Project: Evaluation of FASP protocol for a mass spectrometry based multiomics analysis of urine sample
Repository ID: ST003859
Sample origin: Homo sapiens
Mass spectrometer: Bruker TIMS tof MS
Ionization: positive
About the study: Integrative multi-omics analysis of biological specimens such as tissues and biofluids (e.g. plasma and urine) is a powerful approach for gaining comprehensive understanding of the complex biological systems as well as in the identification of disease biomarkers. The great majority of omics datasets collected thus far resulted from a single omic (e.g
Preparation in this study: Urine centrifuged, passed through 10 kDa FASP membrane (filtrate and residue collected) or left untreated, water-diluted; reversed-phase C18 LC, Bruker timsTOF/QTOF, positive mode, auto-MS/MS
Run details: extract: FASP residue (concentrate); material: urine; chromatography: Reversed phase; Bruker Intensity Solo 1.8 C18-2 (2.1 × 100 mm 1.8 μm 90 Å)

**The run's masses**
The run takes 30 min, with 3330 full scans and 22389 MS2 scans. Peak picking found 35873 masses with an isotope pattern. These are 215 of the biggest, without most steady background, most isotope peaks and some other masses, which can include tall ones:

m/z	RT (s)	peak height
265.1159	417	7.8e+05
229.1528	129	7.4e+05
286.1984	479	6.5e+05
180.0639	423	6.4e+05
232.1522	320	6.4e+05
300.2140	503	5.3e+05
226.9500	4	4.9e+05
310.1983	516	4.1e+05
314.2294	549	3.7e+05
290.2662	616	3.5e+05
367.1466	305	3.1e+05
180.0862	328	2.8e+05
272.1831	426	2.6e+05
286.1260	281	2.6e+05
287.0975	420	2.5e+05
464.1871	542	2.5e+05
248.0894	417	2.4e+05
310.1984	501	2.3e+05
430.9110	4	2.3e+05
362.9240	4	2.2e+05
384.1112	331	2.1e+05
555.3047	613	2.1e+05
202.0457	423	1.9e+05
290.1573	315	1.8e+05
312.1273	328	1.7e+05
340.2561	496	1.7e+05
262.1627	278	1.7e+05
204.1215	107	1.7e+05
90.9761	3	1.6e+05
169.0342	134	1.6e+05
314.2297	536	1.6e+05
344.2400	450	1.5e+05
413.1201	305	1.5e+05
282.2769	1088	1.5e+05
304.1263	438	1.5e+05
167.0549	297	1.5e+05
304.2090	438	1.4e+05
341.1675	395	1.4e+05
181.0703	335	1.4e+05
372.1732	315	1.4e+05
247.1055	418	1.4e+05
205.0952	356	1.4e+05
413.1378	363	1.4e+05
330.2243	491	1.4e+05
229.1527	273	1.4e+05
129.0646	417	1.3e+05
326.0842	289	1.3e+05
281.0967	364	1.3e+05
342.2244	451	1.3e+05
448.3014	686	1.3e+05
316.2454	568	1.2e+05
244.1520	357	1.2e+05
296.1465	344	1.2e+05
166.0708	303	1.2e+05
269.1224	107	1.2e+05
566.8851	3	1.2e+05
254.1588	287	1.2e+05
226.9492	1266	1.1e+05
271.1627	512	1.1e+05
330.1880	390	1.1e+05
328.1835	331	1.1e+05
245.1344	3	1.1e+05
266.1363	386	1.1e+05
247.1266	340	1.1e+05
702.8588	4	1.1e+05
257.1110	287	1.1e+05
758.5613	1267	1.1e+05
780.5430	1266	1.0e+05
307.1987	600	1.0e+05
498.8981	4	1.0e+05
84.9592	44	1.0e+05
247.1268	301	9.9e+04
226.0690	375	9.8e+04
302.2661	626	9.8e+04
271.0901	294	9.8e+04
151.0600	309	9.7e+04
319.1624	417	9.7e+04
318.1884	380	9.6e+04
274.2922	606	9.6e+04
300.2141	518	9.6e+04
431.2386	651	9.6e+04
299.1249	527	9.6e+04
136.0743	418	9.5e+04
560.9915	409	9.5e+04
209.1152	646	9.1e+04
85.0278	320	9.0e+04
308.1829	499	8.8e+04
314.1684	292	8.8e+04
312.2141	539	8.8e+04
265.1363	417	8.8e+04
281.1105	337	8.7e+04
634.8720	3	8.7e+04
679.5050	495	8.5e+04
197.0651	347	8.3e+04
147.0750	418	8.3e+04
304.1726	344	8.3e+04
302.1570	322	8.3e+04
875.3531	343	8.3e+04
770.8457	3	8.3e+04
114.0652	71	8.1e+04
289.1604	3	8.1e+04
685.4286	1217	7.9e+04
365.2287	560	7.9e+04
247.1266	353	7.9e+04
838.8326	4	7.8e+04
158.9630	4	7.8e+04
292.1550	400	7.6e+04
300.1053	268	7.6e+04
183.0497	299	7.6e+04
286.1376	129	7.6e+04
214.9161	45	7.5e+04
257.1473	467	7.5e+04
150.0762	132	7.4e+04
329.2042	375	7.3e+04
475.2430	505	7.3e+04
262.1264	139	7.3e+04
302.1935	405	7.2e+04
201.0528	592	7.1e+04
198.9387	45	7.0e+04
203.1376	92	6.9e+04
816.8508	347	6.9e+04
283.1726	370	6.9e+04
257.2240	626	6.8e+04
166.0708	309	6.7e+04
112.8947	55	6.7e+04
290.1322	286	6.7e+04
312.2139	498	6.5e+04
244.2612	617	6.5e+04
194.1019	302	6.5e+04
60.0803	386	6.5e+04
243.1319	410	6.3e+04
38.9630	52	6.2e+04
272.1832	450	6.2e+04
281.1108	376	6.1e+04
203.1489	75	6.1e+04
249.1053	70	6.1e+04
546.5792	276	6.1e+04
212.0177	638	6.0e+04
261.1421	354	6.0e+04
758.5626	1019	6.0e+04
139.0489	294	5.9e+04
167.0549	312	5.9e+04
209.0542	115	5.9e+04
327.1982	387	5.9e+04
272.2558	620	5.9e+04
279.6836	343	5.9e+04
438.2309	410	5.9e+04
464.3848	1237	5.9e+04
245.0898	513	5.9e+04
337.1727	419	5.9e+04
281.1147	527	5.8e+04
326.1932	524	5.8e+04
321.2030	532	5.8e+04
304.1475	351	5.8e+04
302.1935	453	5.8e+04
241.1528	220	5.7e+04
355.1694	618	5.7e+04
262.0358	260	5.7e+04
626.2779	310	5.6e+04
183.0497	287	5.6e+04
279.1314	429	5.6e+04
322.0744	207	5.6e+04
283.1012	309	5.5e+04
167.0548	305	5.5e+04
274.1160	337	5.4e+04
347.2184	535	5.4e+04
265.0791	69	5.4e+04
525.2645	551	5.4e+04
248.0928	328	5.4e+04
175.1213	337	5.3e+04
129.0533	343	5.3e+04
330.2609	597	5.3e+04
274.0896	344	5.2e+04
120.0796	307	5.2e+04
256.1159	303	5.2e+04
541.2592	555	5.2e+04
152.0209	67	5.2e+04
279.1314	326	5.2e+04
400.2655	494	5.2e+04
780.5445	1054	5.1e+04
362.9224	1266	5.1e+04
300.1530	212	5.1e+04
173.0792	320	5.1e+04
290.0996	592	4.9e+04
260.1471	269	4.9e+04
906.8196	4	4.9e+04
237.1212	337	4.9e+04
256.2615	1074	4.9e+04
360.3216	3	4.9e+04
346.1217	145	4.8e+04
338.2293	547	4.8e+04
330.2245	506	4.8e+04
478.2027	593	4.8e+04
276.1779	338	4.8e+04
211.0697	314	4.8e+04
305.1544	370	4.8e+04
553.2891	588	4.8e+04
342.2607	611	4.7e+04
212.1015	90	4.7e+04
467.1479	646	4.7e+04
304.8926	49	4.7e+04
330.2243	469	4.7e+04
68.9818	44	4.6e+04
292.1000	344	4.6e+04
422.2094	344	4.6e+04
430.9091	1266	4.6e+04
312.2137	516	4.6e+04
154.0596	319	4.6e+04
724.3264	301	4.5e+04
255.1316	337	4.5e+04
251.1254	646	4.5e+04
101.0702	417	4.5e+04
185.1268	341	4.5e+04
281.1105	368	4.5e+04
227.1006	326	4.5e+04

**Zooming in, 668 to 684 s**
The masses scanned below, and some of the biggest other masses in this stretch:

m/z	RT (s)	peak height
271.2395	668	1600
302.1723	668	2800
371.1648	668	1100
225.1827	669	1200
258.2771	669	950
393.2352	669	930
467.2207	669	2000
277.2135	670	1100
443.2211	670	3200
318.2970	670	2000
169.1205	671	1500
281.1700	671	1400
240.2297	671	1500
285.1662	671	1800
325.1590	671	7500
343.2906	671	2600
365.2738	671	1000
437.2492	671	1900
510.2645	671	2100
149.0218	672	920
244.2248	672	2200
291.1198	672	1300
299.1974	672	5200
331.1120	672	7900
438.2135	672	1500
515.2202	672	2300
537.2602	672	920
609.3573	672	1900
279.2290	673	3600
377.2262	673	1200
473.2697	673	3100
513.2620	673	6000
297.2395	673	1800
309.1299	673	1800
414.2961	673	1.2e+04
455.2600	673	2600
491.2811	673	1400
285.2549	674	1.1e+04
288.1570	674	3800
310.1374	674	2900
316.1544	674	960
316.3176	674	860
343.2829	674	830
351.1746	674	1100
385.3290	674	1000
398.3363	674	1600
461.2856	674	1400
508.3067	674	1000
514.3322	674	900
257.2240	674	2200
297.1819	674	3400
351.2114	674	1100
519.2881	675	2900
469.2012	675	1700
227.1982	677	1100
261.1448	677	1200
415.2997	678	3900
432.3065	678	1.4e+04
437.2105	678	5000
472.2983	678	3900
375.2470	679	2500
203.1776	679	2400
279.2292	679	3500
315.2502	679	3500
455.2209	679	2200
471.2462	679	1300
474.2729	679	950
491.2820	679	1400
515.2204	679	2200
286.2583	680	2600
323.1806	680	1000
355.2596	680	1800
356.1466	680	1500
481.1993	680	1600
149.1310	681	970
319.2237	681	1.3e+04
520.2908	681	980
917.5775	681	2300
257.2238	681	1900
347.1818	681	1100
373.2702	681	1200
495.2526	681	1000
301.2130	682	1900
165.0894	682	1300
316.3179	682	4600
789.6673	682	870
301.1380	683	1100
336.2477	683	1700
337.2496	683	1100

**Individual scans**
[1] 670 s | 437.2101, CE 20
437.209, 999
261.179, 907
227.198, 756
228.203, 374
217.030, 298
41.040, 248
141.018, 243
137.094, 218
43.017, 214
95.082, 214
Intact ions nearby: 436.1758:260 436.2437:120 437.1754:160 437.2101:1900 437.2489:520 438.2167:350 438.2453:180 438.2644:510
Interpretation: Ion formula probably C21H34NaO8+. This scan alone may not settle the call.

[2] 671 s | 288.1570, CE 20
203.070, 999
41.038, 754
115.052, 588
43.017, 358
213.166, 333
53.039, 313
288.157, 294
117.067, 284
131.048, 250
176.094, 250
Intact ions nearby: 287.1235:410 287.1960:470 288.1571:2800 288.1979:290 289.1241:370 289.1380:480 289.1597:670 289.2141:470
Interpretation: Ion formula probably C17H22NO3+.

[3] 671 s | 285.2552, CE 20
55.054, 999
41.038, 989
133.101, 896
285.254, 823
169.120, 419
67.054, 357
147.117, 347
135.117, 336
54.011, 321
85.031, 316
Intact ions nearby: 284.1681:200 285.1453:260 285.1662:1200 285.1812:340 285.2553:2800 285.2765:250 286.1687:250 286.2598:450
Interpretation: Ion formula probably C21H33+. This scan alone may not settle the call. The spectrum may be mixed.
Annotated peaks: 285.254 precursor; 135.117 C10H15+; 133.101 C10H13+; 67.054 C5H7+; 55.054 C4H7+; 41.038 C3H5+

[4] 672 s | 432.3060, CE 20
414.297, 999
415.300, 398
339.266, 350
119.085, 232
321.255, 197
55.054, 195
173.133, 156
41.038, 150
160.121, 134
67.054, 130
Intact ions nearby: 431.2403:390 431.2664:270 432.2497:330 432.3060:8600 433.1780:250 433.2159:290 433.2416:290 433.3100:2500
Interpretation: The ion is C26H42NO4+.
Annotated peaks: 414.297 C26H40NO3+ (H2O lost); 339.266 C24H35O+ (C2H7NO3 lost); 321.255 C24H33+; 119.085 C9H11+; 67.054 C5H7+; 55.054 C4H7+; 41.038 C3H5+

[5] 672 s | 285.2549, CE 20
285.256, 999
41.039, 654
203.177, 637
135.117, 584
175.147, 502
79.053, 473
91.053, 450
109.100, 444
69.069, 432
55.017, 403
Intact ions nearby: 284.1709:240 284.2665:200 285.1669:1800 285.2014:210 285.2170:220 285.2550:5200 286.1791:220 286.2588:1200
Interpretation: Ion formula probably C21H33+.
Annotated peaks: 285.256 precursor; 203.177 C15H23+ (C6H10 lost); 175.147 C13H19+; 109.100 C8H13+; 91.053 C7H7+; 79.053 C6H7+; 69.069 C5H9+; 41.039 C3H5+

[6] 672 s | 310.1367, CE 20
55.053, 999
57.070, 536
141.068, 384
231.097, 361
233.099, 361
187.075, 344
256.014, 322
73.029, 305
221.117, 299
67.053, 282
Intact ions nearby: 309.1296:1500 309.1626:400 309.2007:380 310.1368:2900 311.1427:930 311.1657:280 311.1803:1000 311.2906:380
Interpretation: Low-mass fragments fit 57.070 C4H9+. No formula scored well. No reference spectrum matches.

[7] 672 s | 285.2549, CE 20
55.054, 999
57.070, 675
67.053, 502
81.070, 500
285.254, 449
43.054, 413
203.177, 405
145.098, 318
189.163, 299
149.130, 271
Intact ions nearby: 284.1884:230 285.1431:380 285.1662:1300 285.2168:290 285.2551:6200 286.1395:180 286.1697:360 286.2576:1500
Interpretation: Ion formula probably C21H33+.
Annotated peaks: 285.254 precursor; 189.163 C14H21+ (C7H12 lost); 81.070 C6H9+; 67.053 C5H7+; 57.070 C4H9+; 55.054 C4H7+; 43.054 C3H7+

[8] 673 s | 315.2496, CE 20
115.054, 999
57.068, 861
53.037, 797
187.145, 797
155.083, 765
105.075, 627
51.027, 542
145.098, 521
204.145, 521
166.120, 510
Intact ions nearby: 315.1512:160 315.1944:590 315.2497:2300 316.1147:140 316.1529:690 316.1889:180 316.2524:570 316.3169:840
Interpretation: Ion formula probably C18H35O4+. This scan alone may not settle the call. Some main peaks are unassigned, so the spectrum may be mixed.

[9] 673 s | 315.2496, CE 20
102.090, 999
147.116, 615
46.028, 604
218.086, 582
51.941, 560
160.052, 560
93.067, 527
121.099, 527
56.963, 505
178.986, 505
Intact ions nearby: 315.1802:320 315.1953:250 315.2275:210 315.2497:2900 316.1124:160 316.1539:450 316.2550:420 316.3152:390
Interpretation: Ion formula probably C18H35O4+. This scan alone may not settle the call. Some main peaks are unassigned, so the spectrum may be mixed.

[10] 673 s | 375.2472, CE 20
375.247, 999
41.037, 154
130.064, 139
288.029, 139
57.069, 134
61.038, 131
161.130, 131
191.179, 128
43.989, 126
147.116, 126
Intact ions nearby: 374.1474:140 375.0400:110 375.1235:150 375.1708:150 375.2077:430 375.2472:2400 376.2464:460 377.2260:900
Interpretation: Low-mass fragments fit 147.116 C11H15+, 130.064 C9H8N+. No formula scored well. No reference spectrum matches.

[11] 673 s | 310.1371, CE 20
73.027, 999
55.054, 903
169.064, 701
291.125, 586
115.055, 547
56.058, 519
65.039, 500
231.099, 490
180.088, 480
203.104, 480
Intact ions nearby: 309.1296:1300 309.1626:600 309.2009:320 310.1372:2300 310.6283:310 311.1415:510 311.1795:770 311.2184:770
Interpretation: Low-mass fragments fit 65.039 C5H5+, 55.054 C4H7+. No formula scored well. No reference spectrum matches.

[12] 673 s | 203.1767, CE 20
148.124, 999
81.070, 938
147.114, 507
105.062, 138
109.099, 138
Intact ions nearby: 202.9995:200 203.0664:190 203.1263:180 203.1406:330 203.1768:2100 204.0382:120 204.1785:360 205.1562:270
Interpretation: Ion formula probably C15H23+. This scan alone may not settle the call.

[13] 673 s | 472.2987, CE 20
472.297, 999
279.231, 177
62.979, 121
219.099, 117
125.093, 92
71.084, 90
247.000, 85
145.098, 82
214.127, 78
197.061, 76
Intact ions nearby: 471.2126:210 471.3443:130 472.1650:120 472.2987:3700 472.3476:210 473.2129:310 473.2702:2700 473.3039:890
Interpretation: No formula scored well. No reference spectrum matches.

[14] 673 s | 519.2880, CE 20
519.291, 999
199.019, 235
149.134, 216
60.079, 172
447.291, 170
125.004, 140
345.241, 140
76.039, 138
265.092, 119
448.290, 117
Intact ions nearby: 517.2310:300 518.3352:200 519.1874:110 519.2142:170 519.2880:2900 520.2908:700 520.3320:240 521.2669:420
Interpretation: Ion formula probably C27H44NaO8+.

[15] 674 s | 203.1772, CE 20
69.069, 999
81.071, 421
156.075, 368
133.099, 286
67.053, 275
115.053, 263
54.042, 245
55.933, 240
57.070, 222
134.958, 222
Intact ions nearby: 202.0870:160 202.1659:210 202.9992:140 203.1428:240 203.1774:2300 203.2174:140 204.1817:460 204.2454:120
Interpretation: Ion formula probably C15H23+.

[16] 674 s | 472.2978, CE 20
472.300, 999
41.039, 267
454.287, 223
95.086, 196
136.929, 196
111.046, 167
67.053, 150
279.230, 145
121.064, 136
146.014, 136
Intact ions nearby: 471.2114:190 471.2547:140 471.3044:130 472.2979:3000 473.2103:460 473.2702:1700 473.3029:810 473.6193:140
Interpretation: Low-mass fragments fit 121.064 C8H9O+. No formula scored well. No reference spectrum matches.

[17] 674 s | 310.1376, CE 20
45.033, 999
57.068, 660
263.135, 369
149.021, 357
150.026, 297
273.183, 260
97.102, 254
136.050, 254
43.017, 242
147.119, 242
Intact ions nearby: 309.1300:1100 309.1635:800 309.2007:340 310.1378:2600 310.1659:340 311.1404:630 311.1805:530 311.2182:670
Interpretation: Ion formula probably C17H21NNaO3+. Another ion of the same compound would help confirm this.

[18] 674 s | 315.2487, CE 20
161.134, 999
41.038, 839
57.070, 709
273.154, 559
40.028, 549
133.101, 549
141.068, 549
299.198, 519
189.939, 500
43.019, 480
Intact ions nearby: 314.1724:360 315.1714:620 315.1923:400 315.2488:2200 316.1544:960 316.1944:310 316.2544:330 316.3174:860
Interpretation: Ion formula probably C18H35O4+. This scan alone may not settle the call. Some main peaks are unassigned, so the spectrum may be mixed.

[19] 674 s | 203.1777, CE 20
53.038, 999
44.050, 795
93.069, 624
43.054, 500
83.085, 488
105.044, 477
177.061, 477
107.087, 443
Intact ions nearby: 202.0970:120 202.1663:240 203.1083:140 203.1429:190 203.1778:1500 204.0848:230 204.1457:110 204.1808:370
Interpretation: Ion formula probably C15H23+.
Annotated peaks: 93.069 C7H9+; 83.085 C6H11+; 53.038 C4H5+; 43.054 C3H7+

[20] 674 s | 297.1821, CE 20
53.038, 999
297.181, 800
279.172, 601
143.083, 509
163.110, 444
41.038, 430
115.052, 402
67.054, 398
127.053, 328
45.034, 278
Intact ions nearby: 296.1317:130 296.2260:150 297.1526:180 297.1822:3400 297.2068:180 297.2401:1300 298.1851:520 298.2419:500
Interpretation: Mass differences fit H2O to 279.172. Low-mass fragments fit 163.110 C11H15O+, 67.054 C5H7+, 53.038 C4H5+, 41.038 C3H5+. No formula scored well. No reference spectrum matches.

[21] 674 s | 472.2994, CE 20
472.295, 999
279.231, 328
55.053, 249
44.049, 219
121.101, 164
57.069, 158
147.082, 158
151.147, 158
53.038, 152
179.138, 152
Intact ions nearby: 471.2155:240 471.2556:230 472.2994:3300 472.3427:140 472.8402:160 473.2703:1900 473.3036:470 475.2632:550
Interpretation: Low-mass fragments fit 151.147 C11H19+, 121.101 C9H13+, 55.053 C4H7+, 53.038 C4H5+, 44.049 C2H6N+. No formula scored well. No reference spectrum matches.

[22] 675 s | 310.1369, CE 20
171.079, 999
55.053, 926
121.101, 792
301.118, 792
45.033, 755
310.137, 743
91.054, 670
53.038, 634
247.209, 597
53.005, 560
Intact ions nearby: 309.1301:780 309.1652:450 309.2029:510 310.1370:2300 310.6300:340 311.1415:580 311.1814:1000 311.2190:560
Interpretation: Low-mass fragments fit 91.054 C7H7+, 53.038 C4H5+, 45.033 C2H5O+. No formula scored well. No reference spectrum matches.

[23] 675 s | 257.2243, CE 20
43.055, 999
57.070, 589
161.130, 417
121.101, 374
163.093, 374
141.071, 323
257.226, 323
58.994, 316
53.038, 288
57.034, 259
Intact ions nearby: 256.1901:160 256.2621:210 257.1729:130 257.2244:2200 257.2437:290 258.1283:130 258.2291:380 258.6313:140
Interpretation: Low-mass fragments fit 57.070 C4H9+, 57.034 C3H5O+, 53.038 C4H5+. No formula scored well. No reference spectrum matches.

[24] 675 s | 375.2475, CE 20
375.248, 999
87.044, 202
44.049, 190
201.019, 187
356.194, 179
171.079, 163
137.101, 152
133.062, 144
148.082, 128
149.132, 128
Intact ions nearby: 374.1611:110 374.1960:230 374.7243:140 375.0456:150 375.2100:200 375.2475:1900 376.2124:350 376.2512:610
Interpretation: Low-mass fragments fit 171.079 C12H11O+, 149.132 C11H17+, 44.049 C2H6N+. No formula scored well. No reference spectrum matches.

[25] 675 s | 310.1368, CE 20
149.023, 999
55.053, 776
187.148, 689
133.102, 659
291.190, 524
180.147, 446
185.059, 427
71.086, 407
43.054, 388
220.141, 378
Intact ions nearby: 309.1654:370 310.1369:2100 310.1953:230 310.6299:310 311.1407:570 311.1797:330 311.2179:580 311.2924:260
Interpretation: Low-mass fragments fit 43.054 C3H7+. No formula scored well. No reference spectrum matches.

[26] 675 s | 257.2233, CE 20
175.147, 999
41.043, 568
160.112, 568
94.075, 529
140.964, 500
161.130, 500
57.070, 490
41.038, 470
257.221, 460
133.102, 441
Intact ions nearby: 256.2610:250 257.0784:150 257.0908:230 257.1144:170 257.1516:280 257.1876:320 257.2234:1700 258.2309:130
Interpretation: Low-mass fragments fit 57.070 C4H9+, 41.038 C3H5+. No formula scored well. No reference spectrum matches.

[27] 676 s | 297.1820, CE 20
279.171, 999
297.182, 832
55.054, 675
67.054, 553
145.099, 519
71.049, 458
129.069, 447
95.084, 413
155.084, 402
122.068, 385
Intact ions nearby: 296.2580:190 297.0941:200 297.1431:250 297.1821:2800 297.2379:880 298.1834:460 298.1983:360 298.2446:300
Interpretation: Ion formula probably C20H25O2+.

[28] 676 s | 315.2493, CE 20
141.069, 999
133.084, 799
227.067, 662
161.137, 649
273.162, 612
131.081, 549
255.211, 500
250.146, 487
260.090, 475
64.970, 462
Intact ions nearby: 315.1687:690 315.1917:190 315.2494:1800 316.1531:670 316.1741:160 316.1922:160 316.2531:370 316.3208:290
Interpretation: Ion formula probably C18H35O4+. This scan alone may not settle the call. Some main peaks are unassigned, so the spectrum may be mixed.

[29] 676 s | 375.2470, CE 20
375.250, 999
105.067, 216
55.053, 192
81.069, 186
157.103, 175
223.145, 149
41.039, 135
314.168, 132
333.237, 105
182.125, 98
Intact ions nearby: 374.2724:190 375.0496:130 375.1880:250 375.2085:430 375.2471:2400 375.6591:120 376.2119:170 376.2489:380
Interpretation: Mass differences fit C2H2O to 333.237. Low-mass fragments fit 55.053 C4H7+. No formula scored well. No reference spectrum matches.

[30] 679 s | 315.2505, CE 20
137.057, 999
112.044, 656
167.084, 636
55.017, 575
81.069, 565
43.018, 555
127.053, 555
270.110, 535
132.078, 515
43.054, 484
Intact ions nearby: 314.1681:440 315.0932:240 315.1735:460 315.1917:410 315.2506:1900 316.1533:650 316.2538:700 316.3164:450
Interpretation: Ion formula probably C18H35O4+. This scan alone may not settle the call. Some main peaks are unassigned, so the spectrum may be mixed.

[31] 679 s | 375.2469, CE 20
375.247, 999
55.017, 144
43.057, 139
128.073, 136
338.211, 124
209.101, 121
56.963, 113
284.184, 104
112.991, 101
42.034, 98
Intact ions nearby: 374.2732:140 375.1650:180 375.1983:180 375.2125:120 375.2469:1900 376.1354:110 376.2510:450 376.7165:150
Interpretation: Mass differences fit C3H9NO2 to 284.184. Low-mass fragments fit 55.017 C3H3O+. No formula scored well. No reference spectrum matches.

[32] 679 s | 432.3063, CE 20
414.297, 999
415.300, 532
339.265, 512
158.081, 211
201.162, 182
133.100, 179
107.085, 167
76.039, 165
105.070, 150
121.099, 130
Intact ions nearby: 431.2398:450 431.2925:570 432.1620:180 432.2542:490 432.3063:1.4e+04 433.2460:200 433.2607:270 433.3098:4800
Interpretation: The ion is C26H42NO4+.
Annotated peaks: 414.297 C26H40NO3+ (H2O lost); 339.265 C24H35O+ (C2H7NO3 lost); 201.162 C15H21+; 158.081 C7H12NO3+; 133.100 C10H13+; 107.085 C8H11+; 76.039 C2H6NO2+

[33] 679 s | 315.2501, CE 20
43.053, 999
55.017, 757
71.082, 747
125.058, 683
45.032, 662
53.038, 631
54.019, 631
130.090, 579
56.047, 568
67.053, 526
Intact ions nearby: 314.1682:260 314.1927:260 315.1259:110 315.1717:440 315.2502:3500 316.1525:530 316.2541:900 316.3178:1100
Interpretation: Ion formula probably C18H35O4+.

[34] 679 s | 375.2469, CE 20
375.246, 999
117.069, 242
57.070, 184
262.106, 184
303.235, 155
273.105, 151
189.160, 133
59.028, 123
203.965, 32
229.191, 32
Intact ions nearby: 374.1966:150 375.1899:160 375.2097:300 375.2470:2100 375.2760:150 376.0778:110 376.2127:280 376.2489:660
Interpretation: Mass differences fit C6H10O4 to 229.191. Low-mass fragments fit 117.069 C9H9+. No formula scored well. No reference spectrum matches.

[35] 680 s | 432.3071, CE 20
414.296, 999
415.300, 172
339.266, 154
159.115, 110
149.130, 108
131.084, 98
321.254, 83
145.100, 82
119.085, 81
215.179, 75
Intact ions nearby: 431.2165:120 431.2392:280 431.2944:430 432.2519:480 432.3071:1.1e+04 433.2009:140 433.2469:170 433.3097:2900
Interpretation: The ion is C26H42NO4+.
Annotated peaks: 414.296 C26H40NO3+ (H2O lost); 339.266 C24H35O+ (C2H7NO3 lost); 321.254 C24H33+; 215.179 C16H23+; 159.115 C12H15+; 145.100 C11H13+; 131.084 C10H11+; 119.085 C9H11+

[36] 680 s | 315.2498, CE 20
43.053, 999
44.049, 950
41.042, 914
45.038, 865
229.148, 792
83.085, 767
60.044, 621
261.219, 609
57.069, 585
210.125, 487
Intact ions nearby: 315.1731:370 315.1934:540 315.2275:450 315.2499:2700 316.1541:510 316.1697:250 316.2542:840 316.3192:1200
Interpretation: Ion formula probably C18H35O4+. Some main peaks are unassigned, so the spectrum may be mixed.

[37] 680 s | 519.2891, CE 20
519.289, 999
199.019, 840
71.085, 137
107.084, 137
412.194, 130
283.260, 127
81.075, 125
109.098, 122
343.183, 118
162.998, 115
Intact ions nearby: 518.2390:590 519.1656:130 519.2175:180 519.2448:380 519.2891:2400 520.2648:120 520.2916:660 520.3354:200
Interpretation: Ion formula probably C27H44NaO8+. This scan alone may not settle the call.

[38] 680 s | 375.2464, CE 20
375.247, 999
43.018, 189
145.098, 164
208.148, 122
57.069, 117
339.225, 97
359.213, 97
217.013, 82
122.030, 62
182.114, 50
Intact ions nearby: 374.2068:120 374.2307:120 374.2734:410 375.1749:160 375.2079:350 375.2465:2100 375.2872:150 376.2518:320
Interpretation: Mass differences fit 2 H2O to 339.225. Low-mass fragments fit 57.069 C4H9+, 43.018 C2H3O+. No formula scored well. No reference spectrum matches.

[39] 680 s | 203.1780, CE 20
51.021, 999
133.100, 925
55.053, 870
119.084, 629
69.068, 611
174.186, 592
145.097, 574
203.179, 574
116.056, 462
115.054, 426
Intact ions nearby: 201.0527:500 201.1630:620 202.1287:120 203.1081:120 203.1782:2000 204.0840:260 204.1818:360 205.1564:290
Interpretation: Ion formula probably C15H23+. This scan alone may not settle the call. Some main peaks are unassigned, so the spectrum may be mixed.

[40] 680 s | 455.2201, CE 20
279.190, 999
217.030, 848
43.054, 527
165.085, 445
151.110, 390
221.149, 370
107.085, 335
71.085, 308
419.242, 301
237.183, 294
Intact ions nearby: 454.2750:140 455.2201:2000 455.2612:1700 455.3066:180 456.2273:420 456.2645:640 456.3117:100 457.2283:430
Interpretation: Mass differences fit C6H8O6 to 279.190. Low-mass fragments fit 71.085 C5H11+, 43.054 C3H7+. No formula scored well. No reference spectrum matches. The spectrum may be mixed.

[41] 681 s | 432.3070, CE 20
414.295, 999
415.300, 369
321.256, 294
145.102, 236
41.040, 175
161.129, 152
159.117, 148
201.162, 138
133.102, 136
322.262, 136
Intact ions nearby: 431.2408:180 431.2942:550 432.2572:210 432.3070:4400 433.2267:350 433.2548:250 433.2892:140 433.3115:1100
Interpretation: The ion is C26H42NO4+.

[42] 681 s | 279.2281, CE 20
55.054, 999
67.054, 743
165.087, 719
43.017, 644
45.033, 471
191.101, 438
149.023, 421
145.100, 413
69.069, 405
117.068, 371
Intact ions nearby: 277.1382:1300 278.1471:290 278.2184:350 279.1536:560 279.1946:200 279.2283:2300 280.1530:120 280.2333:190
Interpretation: The ion is C18H31O2+. This scan alone may not settle the call.
Annotated peaks: 145.100 C11H13+; 117.068 C9H9+; 69.069 C5H9+; 67.054 C5H7+; 55.054 C4H7+; 45.033 C2H5O+; 43.017 C2H3O+

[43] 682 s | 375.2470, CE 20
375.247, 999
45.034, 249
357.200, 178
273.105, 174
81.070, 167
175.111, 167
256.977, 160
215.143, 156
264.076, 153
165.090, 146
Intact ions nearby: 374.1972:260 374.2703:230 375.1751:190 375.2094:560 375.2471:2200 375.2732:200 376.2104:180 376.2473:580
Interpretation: Low-mass fragments fit 165.090 C10H13O2+, 45.034 C2H5O+. No formula scored well. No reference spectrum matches.

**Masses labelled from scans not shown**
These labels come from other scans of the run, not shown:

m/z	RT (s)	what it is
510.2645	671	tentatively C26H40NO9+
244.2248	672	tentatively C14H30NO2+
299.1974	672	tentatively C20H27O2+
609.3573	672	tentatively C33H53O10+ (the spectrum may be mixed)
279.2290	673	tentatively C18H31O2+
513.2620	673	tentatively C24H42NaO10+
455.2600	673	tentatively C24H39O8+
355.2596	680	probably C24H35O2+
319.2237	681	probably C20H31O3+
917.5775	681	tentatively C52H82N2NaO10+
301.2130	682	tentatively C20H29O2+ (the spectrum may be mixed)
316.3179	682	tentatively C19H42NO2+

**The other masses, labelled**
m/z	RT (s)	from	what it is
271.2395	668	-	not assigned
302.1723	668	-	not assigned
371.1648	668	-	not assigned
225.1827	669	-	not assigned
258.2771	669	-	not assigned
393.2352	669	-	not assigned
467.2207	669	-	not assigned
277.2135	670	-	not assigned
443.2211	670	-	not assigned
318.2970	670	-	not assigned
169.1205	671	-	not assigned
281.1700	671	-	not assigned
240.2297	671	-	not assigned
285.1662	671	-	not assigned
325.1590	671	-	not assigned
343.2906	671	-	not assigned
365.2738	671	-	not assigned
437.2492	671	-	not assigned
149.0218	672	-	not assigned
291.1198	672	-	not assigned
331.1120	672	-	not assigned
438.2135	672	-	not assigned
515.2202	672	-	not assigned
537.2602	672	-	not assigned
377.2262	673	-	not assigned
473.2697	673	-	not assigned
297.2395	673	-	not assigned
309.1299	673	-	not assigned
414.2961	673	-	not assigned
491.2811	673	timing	probably [M+H]+ of the molecule that gives 513.2620 (tentatively C24H42O10)
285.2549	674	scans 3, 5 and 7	tentatively C21H33+ (the spectrum may be mixed)
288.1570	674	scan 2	tentatively C17H22NO3+
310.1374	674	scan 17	tentatively C17H21NNaO3+
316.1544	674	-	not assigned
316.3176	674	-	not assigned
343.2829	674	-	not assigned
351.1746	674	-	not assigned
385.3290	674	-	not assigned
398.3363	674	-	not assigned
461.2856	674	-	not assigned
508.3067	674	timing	probably [M+NH4]+ of the molecule that gives 513.2620 (tentatively C24H42O10)
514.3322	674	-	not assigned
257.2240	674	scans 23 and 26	not assigned
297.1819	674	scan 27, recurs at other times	tentatively C20H25O2+ (perhaps background, or a peak's tail)
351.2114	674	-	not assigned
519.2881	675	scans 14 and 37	tentatively C27H44NaO8+
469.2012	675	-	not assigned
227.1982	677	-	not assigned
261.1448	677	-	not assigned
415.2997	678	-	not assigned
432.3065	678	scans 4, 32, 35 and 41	C26H42NO4+
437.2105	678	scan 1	tentatively C21H34NaO8+
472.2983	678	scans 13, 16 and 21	not assigned
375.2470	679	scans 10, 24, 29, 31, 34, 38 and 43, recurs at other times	not assigned (perhaps background, or a peak's tail)
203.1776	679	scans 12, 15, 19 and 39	tentatively C15H23+
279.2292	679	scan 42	probably C18H31O2+
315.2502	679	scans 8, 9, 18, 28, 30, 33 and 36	tentatively C18H35O4+ (the spectrum may be mixed)
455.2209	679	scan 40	not assigned
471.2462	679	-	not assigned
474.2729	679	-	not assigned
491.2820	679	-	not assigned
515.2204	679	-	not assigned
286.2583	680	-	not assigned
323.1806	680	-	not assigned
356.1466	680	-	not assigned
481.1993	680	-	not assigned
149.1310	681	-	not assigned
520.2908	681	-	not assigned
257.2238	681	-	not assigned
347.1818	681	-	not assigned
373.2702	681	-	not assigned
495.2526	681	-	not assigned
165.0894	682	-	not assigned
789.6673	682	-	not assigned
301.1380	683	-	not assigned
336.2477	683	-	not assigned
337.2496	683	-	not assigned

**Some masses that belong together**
- At 673 s, 3 masses probably come from one molecule, C24H42O10: 513.2620 [M+Na]+, 491.2811 [M+H]+ and 508.3067 [M+NH4]+.